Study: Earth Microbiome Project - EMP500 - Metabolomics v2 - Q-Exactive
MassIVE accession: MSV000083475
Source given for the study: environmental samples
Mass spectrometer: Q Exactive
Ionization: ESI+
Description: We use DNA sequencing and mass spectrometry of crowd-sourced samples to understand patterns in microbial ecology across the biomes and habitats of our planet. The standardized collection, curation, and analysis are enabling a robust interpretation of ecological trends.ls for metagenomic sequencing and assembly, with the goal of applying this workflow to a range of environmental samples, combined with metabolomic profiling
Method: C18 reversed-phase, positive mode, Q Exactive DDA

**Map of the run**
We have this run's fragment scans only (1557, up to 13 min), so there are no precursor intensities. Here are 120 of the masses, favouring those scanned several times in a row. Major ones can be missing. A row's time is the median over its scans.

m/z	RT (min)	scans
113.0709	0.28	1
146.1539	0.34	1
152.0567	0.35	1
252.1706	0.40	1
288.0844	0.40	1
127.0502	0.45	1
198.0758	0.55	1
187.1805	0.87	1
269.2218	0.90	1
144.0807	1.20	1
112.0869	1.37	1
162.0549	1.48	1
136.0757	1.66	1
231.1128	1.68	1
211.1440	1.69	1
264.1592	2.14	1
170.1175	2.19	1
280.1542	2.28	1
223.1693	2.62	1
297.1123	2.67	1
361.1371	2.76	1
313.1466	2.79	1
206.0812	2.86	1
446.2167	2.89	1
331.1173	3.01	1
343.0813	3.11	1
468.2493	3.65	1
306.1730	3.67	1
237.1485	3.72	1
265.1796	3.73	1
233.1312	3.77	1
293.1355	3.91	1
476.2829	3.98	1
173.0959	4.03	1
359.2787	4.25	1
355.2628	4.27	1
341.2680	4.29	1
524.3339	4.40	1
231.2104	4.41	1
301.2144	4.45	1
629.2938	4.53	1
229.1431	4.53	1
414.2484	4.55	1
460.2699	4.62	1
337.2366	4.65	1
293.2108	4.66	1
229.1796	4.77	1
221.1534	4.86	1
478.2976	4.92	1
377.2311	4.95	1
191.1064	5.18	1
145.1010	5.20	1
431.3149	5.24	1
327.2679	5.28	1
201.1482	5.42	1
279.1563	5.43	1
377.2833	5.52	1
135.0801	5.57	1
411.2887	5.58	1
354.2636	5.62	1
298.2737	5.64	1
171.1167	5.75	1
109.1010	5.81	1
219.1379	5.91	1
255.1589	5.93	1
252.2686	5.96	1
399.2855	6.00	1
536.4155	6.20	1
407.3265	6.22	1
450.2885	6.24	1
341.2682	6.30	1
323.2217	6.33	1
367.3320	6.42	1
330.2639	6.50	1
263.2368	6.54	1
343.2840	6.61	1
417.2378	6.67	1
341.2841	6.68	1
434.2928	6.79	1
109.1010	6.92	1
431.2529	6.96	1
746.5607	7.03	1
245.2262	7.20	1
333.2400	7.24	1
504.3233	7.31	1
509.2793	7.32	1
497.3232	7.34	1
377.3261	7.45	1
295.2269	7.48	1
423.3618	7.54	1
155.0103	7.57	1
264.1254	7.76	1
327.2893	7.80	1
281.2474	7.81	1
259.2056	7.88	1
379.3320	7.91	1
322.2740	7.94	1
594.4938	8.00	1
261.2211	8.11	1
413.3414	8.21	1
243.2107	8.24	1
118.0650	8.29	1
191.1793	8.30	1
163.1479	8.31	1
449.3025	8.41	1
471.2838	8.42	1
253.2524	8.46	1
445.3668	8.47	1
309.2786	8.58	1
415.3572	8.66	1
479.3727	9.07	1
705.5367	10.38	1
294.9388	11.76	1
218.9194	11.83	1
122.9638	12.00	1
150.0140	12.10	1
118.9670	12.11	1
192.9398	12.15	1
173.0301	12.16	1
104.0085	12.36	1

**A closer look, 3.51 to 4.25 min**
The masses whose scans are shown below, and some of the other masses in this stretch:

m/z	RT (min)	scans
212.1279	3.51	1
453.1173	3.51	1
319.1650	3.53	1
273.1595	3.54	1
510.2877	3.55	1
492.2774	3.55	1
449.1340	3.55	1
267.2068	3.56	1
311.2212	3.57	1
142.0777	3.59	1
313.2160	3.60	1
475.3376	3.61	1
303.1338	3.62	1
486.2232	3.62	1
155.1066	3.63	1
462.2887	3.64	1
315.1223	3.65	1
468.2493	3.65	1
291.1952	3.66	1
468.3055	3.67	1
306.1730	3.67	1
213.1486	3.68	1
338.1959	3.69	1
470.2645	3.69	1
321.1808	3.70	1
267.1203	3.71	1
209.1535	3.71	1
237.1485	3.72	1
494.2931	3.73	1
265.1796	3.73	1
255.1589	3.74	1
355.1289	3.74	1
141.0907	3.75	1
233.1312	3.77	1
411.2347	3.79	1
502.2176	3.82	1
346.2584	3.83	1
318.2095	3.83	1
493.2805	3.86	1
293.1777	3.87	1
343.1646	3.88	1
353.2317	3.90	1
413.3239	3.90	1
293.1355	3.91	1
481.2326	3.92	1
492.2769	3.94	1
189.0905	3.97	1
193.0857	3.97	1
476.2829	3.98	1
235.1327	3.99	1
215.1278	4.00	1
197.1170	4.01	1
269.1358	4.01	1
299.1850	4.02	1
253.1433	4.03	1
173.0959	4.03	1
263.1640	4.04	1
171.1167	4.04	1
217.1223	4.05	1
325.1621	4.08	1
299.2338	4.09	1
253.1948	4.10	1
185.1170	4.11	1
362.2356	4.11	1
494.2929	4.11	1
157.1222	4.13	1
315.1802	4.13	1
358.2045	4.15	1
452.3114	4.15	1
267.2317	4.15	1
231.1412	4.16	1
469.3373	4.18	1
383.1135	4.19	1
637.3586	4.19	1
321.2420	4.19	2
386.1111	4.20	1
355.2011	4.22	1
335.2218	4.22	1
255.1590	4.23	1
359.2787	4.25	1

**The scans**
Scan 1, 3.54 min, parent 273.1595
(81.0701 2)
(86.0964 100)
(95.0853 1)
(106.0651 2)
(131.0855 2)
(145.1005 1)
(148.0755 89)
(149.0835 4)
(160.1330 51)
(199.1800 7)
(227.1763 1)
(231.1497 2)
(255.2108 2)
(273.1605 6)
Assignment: Tentative composition C16H21N2O2+. This scan alone may not settle the call.
Annotated peaks: m/z 273.1605 precursor | m/z 148.0755 C9H10NO+ | m/z 86.0964 C5H12N+

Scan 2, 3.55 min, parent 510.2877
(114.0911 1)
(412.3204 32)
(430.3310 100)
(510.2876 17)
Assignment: Tentative composition C27H44NO6S+. Class: Steroids and steroid derivatives.
Annotated peaks: m/z 510.2876 precursor | m/z 430.3310 C27H44NO3+ loss of SO3 | m/z 412.3204 C27H42NO2+ loss of H2O4S

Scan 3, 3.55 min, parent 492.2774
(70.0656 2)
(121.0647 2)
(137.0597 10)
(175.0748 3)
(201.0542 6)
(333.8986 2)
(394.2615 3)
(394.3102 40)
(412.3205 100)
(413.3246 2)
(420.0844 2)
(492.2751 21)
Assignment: C27H42NO5S+; most likely C27H41NO5S as [M+H]+. No structure assigned.
Annotated peaks: m/z 492.2751 precursor | m/z 412.3205 C27H42NO2+ loss of SO3 | m/z 394.3102 C27H40NO+ loss of H2O4S | m/z 201.0542 C12H9O3+ | m/z 137.0597 C8H9O2+

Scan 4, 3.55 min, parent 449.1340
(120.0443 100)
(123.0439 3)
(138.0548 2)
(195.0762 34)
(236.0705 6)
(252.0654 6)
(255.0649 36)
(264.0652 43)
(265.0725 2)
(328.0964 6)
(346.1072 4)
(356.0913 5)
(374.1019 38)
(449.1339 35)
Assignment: Formula candidates: C24H21N2O7+, score 0.68. If right, neutral C24H20N2O7, [M+H]+. If C24H21N2O7+: assigned ions: 374.1019 C22H16NO5+, 356.0913 C22H14NO4+, 346.1072 C21H16NO4+, 328.0964 C21H14NO3+, 264.0652 C16H10NO3+, 255.0649 C15H11O4+, 252.0654 C15H10NO3+, 236.0705 C15H10NO2+, 195.0762 C9H11N2O3+, 120.0443 C7H6NO+. Neutral losses: C2H5NO2 to 374.1019.

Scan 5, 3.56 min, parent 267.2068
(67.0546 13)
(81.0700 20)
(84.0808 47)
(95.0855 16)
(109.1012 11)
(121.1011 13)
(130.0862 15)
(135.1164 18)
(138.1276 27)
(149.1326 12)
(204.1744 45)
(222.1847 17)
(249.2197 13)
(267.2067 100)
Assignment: Tentative composition C15H27N2O2+. This scan alone may not settle the call.
Annotated peaks: m/z 267.2067 precursor | m/z 222.1847 C14H24NO+ loss of CH3NO | m/z 204.1744 C14H22N+ loss of CH5NO2 | m/z 149.1326 C11H17+ | m/z 138.1276 C9H16N+ | m/z 135.1164 C10H15+ | m/z 130.0862 C6H12NO2+ | m/z 109.1012 C8H13+ | m/z 95.0855 C7H11+ | m/z 84.0808 C5H10N+ | m/z 81.0700 C6H9+ | m/z 67.0546 C5H7+

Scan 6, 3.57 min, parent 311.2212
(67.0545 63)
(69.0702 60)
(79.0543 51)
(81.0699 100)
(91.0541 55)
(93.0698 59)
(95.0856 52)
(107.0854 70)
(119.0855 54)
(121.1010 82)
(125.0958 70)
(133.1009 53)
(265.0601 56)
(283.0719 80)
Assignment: By mass alone: 133.1009 C10H13+, 125.0958 C8H13O+, 119.0855 C9H11+, 107.0854 C8H11+, 95.0856 C7H11+, 93.0698 C7H9+, 91.0541 C7H7+, 81.0699 C6H9+, 79.0543 C6H7+, 69.0702 C5H9+, 67.0545 C5H7+. Commonly read as 91.0541 (benzyl or tropylium), though other structures fit.

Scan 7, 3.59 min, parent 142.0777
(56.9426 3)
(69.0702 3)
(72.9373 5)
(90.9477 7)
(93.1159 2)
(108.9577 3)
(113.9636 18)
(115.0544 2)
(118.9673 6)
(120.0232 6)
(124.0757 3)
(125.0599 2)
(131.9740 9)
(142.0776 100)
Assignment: Likely inorganic or metal-containing ion.

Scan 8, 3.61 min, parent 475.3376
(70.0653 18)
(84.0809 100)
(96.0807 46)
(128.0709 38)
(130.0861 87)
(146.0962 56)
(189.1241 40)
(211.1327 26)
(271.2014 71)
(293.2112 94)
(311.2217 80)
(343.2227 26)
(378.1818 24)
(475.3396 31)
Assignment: Tentative composition C24H47N2O7+.
Annotated peaks: m/z 475.3396 precursor | m/z 343.2227 C17H31N2O5+ | m/z 311.2217 C18H31O4+ | m/z 271.2014 C14H27N2O3+ | m/z 211.1327 C12H19O3+ | m/z 189.1241 C8H17N2O3+ | m/z 146.0962 C10H12N+ | m/z 130.0861 C6H12NO2+ | m/z 128.0709 C6H10NO2+ | m/z 96.0807 C6H10N+ | m/z 84.0809 C5H10N+ | m/z 70.0653 C4H8N+

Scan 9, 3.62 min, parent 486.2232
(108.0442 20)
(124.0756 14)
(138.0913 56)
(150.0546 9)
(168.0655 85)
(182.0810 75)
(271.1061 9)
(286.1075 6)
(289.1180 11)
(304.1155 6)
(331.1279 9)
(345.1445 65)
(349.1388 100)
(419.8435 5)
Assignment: Formula candidates: C25H32N3O7+, score 0.51. If right, neutral C25H31N3O7, [M+H]+. If C25H32N3O7+: peaks explained: 349.1388 C17H21N2O6+, 345.1445 C18H21N2O5+, 331.1279 C17H19N2O5+, 289.1180 C15H17N2O4+, 286.1075 C16H16NO4+, 182.0810 C9H12NO3+, 168.0655 C8H10NO3+, 150.0546 C8H8NO2+, 138.0913 C8H12NO+, 124.0756 C7H10NO+, 108.0442 C6H6NO+.

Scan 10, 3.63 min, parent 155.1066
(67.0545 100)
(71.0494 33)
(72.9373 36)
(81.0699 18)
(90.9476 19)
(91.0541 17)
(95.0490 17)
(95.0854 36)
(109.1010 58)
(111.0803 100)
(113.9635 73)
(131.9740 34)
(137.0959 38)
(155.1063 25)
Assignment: C9H15O2+; most likely C9H14O2 as [M+H]+. No structure assigned.
Annotated peaks: m/z 155.1063 precursor | m/z 137.0959 C9H13O+ loss of H2O | m/z 111.0803 C7H11O+ loss of C2H4O | m/z 109.1010 C8H13+ loss of CH2O2 | m/z 95.0854 C7H11+ loss of C2H4O2 | m/z 95.0490 C6H7O+ loss of C3H8O | m/z 91.0541 C7H7+ | m/z 81.0699 C6H9+ loss of C3H6O2 | m/z 71.0494 C4H7O+ loss of C5H8O | m/z 67.0545 C5H7+ loss of C4H8O2

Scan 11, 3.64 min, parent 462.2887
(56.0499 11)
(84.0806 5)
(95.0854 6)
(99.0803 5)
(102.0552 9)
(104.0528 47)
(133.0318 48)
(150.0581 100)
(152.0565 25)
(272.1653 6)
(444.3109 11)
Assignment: Tentative composition C23H44NO6S+.
Annotated peaks: m/z 150.0581 C5H12NO2S+ | m/z 133.0318 C5H9O2S+ | m/z 104.0528 C4H10NS+ | m/z 102.0552 C4H8NO2+ | m/z 99.0803 C6H11O+ | m/z 95.0854 C7H11+ | m/z 84.0806 C5H10N+ | m/z 56.0499 C3H6N+

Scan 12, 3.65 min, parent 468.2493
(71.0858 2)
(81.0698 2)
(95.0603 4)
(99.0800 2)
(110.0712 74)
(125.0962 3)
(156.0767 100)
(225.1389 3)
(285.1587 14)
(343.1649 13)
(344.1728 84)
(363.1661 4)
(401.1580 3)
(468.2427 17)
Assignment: Tentative composition C26H34N3O5+. This ion alone may not settle the call.
Annotated peaks: m/z 344.1728 C19H24N2O4+• | m/z 343.1649 C19H23N2O4+ | m/z 285.1587 C17H21N2O2+ | m/z 156.0767 C6H10N3O2+ | m/z 110.0712 C5H8N3+

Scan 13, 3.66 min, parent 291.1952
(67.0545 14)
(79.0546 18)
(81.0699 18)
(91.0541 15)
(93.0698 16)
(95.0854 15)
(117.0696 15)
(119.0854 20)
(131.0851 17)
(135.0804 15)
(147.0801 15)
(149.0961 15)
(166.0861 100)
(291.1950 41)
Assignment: Composition C18H27O3+; not identified further.
Annotated peaks: m/z 291.1950 precursor | m/z 149.0961 C10H13O+ | m/z 147.0801 C10H11O+ | m/z 135.0804 C9H11O+ | m/z 131.0851 C10H11+ | m/z 119.0854 C9H11+ | m/z 117.0696 C9H9+ | m/z 95.0854 C7H11+ | m/z 93.0698 C7H9+ | m/z 91.0541 C7H7+ | m/z 81.0699 C6H9+ | m/z 79.0546 C6H7+ | m/z 67.0545 C5H7+

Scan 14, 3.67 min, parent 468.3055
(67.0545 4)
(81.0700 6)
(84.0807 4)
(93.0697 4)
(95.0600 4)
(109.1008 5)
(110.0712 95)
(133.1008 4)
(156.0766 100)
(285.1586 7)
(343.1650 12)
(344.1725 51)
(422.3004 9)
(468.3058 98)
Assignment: Tentative composition C24H42N3O6+. This scan alone may not settle the call.
Chance of each structure for C24H41N3O6 [M+H]+: O=C(O)CCCCCCCCCCCCCCCC(O)C(=O)NC(Cc1cnc[nH]1)C(=O)O (in silico) 0.07 | CCCCCCCCC1OOC(CCCCCCCC(=O)NC(Cc2cnc[nH]2)C(=O)O)O1 (in silico) 0.03 | other 0.90
Annotated peaks: m/z 468.3058 precursor | m/z 422.3004 C23H40N3O4+ loss of CH2O2 | m/z 156.0766 C6H10N3O2+ | m/z 133.1008 C10H13+ | m/z 110.0712 C5H8N3+ | m/z 109.1008 C8H13+ | m/z 95.0600 C5H7N2+ | m/z 93.0697 C7H9+ | m/z 84.0807 C5H10N+ | m/z 81.0700 C6H9+ | m/z 67.0545 C5H7+

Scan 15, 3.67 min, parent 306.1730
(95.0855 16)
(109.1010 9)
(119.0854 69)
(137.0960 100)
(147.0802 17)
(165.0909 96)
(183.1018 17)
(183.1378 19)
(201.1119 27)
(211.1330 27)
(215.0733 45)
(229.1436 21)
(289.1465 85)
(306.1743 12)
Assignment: C14H28NO4S+; most likely C14H24O4S as [M+NH4]+. No structure assigned.
Annotated peaks: m/z 306.1743 precursor | m/z 289.1465 C14H25O4S+ loss of NH3 | m/z 229.1436 C12H21O4+ loss of C2H7NS | m/z 211.1330 C12H19O3+ | m/z 201.1119 C10H17O4+ | m/z 183.1378 C11H19O2+ | m/z 183.1018 C10H15O3+ | m/z 165.0909 C10H13O2+ | m/z 147.0802 C10H11O+ | m/z 137.0960 C9H13O+ | m/z 119.0854 C9H11+ | m/z 109.1010 C8H13+ | m/z 95.0855 C7H11+

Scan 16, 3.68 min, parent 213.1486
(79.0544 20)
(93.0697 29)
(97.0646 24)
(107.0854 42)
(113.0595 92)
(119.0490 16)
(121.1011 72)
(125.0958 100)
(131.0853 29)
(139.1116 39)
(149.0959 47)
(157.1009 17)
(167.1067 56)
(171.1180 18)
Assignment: Neutral losses: C2H6O to 167.1067. By mass alone: 167.1067 C10H15O2+, 139.1116 C9H15O+, 125.0958 C8H13O+, 113.0595 C6H9O2+, 107.0854 C8H11+, 97.0646 C6H9O+, 93.0697 C7H9+, 79.0544 C6H7+.

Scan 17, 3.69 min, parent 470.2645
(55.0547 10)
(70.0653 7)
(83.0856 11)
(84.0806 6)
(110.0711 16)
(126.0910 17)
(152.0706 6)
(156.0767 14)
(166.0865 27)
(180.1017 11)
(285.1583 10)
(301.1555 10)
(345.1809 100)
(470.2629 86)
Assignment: Tentative composition C26H36N3O5+. May be an in-source fragment.
Annotated peaks: m/z 470.2629 precursor | m/z 345.1809 C19H25N2O4+ | m/z 180.1017 C10H14NO2+ | m/z 166.0865 C9H12NO2+ | m/z 156.0767 C6H10N3O2+ | m/z 152.0706 C8H10NO2+ | m/z 126.0910 C7H12NO+ | m/z 110.0711 C5H8N3+ | m/z 84.0806 C5H10N+ | m/z 83.0856 C6H11+ | m/z 70.0653 C4H8N+ | m/z 55.0547 C4H7+

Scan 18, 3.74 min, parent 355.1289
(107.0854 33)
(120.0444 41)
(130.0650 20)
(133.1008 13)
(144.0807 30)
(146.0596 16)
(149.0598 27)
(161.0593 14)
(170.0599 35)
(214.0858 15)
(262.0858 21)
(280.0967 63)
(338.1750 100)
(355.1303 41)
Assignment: Neutral losses: C2H5NO2 to 280.0967. By mass alone: 146.0596 C9H8NO+, 144.0807 C10H10N+, 133.1008 C10H13+, 130.0650 C9H8N+, 107.0854 C8H11+. Commonly read as 130.0650 (indole methylene), though other structures fit.

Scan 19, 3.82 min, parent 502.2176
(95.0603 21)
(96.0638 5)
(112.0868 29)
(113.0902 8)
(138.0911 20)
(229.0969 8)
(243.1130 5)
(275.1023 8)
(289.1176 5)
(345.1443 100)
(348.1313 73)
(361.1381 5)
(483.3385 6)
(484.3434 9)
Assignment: Formula candidates: C25H32N3O8+, score 0.24. By mass alone: 138.0911 C8H12NO+, 112.0868 C5H10N3+, 95.0603 C5H7N2+.

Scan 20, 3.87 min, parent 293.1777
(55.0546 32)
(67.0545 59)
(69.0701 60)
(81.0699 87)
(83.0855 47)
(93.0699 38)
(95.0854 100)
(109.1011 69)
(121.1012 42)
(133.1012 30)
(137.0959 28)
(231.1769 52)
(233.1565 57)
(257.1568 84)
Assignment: Formula candidates: C14H29O4S+, score 0.78. If right, neutral C14H28O4S, [M+H]+. If C14H29O4S+: assigned product ions: 257.1568 C14H25O2S+, 233.1565 C12H25O2S+, 231.1769 C13H27OS+, 137.0959 C9H13O+, 133.1012 C10H13+, 109.1011 C8H13+, 95.0854 C7H11+, 93.0699 C7H9+, 83.0855 C6H11+, 81.0699 C6H9+, 69.0701 C5H9+, 67.0545 C5H7+, 55.0546 C4H7+. Neutral losses: 2 H2O to 257.1568, C2H4O2 to 233.1565.

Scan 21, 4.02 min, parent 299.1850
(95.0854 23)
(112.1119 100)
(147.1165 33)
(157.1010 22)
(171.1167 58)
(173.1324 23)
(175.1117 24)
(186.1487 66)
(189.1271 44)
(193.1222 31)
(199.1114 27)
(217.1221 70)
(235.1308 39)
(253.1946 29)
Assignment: By mass alone: 147.1165 C11H15+, 112.1119 C7H14N+, 95.0854 C7H11+.

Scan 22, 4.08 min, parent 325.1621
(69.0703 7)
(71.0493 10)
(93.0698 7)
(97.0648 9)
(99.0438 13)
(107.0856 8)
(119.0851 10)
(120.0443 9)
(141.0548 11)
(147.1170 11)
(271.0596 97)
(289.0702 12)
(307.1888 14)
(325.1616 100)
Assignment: Tentative composition C15H26NaO6+. This ion alone may not settle the call.

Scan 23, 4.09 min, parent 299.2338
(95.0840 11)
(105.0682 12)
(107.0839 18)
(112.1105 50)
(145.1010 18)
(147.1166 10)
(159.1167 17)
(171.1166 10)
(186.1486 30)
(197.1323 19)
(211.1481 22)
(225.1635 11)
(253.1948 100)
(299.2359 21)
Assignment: Composition C19H32NaO+; not identified further. This ion alone may not settle the call.

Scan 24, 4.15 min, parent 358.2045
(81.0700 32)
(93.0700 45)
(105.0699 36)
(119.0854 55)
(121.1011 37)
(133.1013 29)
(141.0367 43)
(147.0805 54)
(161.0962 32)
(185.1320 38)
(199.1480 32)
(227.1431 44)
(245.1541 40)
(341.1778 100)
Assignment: Formula candidates: C18H32NO4S+, score 0.77; C21H29ClN3+, score 0.23. If C18H32NO4S+: assigned product ions: 341.1778 C18H29O4S+, 245.1541 C16H21O2+, 227.1431 C16H19O+, 199.1480 C15H19+, 185.1320 C14H17+, 161.0962 C11H13O+, 147.0805 C10H11O+, 141.0367 C7H9OS+, 133.1013 C10H13+, 119.0854 C9H11+, 105.0699 C8H9+, 93.0700 C7H9+, 81.0700 C6H9+. Neutral losses: NH3 to 341.1778.

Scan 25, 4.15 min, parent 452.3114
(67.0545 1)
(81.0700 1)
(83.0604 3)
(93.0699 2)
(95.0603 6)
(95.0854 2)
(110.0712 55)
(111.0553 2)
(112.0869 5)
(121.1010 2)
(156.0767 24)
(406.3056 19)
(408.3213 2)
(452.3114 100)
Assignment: C24H42N3O5+; most likely C24H41N3O5 as [M+H]+. No structure assigned. Class: Carboxylic acids and derivatives.
Chance of each structure for C24H41N3O5 [M+H]+: O=C(O)CCCCCCCCCCCCCCCCC(=O)NC(Cc1cnc[nH]1)C(=O)O (in silico) 0.09 | O=C(CCCCCCCC1OC1CCCCCCCCO)NC(Cc1cnc[nH]1)C(=O)O (in silico) 0.05 | other 0.86
Annotated peaks: m/z 452.3114 precursor | m/z 408.3213 C23H42N3O3+ loss of CO2 | m/z 406.3056 C23H40N3O3+ loss of CH2O2 | m/z 156.0767 C6H10N3O2+ | m/z 112.0869 C5H10N3+ | m/z 110.0712 C5H8N3+ | m/z 95.0603 C5H7N2+ | m/z 83.0604 C4H7N2+

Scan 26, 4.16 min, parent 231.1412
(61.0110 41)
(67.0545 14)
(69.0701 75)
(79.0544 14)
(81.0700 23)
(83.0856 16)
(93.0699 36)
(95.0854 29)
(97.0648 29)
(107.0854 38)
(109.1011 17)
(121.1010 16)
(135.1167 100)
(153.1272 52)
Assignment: Composition C12H23O2S+; not identified further.
Annotated peaks: m/z 153.1272 C10H17O+ loss of C2H6OS | m/z 135.1167 C10H15+ | m/z 109.1011 C8H13+ | m/z 107.0854 C8H11+ | m/z 97.0648 C6H9O+ | m/z 95.0854 C7H11+ | m/z 93.0699 C7H9+ | m/z 83.0856 C6H11+ | m/z 81.0700 C6H9+ | m/z 79.0544 C6H7+ | m/z 69.0701 C5H9+ | m/z 67.0545 C5H7+ | m/z 61.0110 C2H5S+

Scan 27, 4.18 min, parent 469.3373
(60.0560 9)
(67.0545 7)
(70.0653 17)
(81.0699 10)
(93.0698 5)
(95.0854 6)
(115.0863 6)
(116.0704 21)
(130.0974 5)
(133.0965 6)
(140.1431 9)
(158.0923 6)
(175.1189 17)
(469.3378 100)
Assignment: Tentative composition C24H45N4O5+. This ion alone may not settle the call.
Annotated peaks: m/z 469.3378 precursor | m/z 175.1189 C6H15N4O2+ | m/z 158.0923 C6H12N3O2+ | m/z 140.1431 C9H18N+ | m/z 133.0965 C5H13N2O2+ | m/z 130.0974 C5H12N3O+ | m/z 116.0704 C5H10NO2+ | m/z 115.0863 C5H11N2O+ | m/z 95.0854 C7H11+ | m/z 93.0698 C7H9+ | m/z 81.0699 C6H9+ | m/z 70.0653 C4H8N+ | m/z 67.0545 C5H7+

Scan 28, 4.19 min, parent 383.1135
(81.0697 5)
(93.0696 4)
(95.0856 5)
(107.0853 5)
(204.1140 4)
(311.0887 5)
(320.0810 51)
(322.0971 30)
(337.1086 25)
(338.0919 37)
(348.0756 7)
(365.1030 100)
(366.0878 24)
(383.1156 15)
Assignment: Formula candidates: C22H15N4O3+, score 0.81. If right, neutral C22H14N4O3, [M+H]+. If C22H15N4O3+: fragment formulas: 366.0878 C22H12N3O3+, 365.1030 C22H13N4O2+, 338.0919 C21H12N3O2+, 337.1086 C21H13N4O+, 322.0971 C21H12N3O+. Neutral losses: NH3 to 366.0878, H2O to 365.1030, CH3NO to 338.0919, CH2O2 to 337.1086.

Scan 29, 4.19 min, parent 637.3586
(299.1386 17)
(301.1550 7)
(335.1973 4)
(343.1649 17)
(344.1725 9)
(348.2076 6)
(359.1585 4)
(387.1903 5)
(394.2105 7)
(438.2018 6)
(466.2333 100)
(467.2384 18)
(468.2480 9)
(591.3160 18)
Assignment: Tentative composition C35H49N4O7+.
Annotated peaks: m/z 591.3160 C33H43N4O6+ loss of C2H6O | m/z 468.2480 C26H34N3O5+ | m/z 466.2333 C26H32N3O5+ | m/z 438.2018 C24H28N3O5+ | m/z 387.1903 C21H27N2O5+ | m/z 348.2076 C22H26N3O+ | m/z 343.1649 C19H23N2O4+ | m/z 335.1973 C18H27N2O4+ | m/z 301.1550 C17H21N2O3+ | m/z 299.1386 C17H19N2O3+

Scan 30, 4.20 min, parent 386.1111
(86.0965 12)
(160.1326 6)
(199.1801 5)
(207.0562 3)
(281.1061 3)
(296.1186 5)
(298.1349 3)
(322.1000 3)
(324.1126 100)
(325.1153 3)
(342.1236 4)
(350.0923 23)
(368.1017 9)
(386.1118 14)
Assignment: Tentative composition C20H17N3NaO4+. This ion alone may not settle the call.

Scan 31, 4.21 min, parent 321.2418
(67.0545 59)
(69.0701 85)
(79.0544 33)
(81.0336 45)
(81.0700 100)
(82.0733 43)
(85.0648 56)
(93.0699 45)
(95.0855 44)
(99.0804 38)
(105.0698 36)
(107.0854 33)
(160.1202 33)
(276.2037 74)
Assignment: C20H33O3+; most likely C20H32O3 as [M+H]+. No structure assigned.
Annotated peaks: m/z 107.0854 C8H11+ | m/z 105.0698 C8H9+ | m/z 99.0804 C6H11O+ | m/z 95.0855 C7H11+ | m/z 93.0699 C7H9+ | m/z 85.0648 C5H9O+ | m/z 81.0700 C6H9+ | m/z 81.0336 C5H5O+ | m/z 79.0544 C6H7+ | m/z 69.0701 C5H9+ | m/z 67.0545 C5H7+

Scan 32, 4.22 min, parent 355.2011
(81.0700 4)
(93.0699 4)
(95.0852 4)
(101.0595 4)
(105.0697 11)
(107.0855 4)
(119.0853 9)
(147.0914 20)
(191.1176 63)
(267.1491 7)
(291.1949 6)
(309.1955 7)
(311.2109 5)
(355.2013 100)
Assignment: Composition C21H27N2O3+; not identified further.
Annotated peaks: m/z 355.2013 precursor | m/z 311.2109 C20H27N2O+ loss of CO2 | m/z 309.1955 C20H25N2O+ loss of CH2O2 | m/z 267.1491 C17H19N2O+ loss of C4H8O2 | m/z 191.1176 C11H15N2O+ | m/z 147.0914 C9H11N2+ | m/z 119.0853 C9H11+ | m/z 107.0855 C8H11+ | m/z 105.0697 C8H9+ | m/z 101.0595 C5H9O2+ | m/z 95.0852 C7H11+ | m/z 93.0699 C7H9+ | m/z 81.0700 C6H9+

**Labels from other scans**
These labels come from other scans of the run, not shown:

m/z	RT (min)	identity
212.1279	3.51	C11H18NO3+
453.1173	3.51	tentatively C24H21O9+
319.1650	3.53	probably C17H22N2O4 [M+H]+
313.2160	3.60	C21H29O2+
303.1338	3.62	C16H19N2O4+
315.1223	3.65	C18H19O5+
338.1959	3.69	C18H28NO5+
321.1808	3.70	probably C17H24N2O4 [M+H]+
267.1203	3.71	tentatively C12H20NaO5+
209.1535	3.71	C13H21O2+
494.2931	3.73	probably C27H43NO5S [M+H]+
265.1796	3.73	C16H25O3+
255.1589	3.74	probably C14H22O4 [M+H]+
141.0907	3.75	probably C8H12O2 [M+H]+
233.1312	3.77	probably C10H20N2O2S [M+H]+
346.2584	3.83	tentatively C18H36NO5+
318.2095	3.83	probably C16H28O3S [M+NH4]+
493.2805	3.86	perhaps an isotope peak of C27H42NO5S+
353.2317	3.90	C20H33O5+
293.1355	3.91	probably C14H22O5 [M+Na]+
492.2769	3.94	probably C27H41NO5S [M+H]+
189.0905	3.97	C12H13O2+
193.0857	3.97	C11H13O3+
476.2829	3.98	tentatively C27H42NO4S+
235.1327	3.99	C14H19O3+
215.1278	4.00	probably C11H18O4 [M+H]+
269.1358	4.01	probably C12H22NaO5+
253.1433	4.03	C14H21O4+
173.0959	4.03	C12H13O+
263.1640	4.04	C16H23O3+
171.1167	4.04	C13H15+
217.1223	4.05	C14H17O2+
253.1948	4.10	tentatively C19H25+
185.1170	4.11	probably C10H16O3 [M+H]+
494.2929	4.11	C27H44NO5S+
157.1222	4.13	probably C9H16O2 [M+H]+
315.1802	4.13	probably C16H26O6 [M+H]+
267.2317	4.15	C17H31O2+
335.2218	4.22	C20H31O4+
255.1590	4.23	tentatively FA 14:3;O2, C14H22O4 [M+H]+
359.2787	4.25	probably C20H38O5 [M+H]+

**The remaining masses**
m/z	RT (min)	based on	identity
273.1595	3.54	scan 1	tentatively C16H21N2O2+
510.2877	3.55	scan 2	tentatively C27H44NO6S+
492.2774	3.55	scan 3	probably C27H41NO5S [M+H]+
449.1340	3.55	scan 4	not assigned
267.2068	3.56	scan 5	tentatively C15H27N2O2+
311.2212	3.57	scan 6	not assigned
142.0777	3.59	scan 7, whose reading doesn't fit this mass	not assigned
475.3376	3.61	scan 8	tentatively C24H47N2O7+
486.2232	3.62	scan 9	not assigned
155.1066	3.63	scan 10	probably C9H14O2 [M+H]+
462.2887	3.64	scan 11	tentatively C23H44NO6S+
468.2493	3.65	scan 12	tentatively C26H34N3O5+
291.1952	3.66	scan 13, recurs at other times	C18H27O3+ (perhaps background, or a peak's tail)
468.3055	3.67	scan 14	tentatively C24H42N3O6+
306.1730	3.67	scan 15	probably C14H24O4S [M+NH4]+
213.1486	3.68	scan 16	not assigned
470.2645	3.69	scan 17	tentatively C26H36N3O5+
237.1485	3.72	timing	probably [M+H-H2O]+ of the molecule that gives 255.1589 (C14H22O4)
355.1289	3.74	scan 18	not assigned
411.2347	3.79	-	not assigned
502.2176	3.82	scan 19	not assigned
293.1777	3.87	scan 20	not assigned
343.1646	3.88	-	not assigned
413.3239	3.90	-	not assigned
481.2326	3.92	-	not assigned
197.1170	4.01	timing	probably [M+H-H2O]+ of the molecule that gives 215.1278 (C11H18O4)
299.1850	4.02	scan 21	not assigned
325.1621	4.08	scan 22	tentatively C15H26NaO6+
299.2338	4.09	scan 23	probably C19H32NaO+
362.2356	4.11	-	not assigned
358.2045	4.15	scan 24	not assigned
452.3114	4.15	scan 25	probably C24H41N3O5 [M+H]+
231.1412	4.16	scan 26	C12H23O2S+
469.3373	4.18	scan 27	tentatively C24H45N4O5+
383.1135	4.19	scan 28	not assigned
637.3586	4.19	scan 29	tentatively C35H49N4O7+
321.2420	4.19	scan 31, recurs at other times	probably C20H32O3 [M+H]+ (perhaps background, or a peak's tail)
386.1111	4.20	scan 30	tentatively C20H17N3NaO4+
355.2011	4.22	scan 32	C21H27N2O3+

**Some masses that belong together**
- At 3.74 min, 2 masses probably come from one molecule, C14H22O4: 255.1589 [M+H]+ and 237.1485 [M+H-H2O]+.
- At 4.00 min, 2 masses probably come from one molecule, C11H18O4: 215.1278 [M+H]+ and 197.1170 [M+H-H2O]+.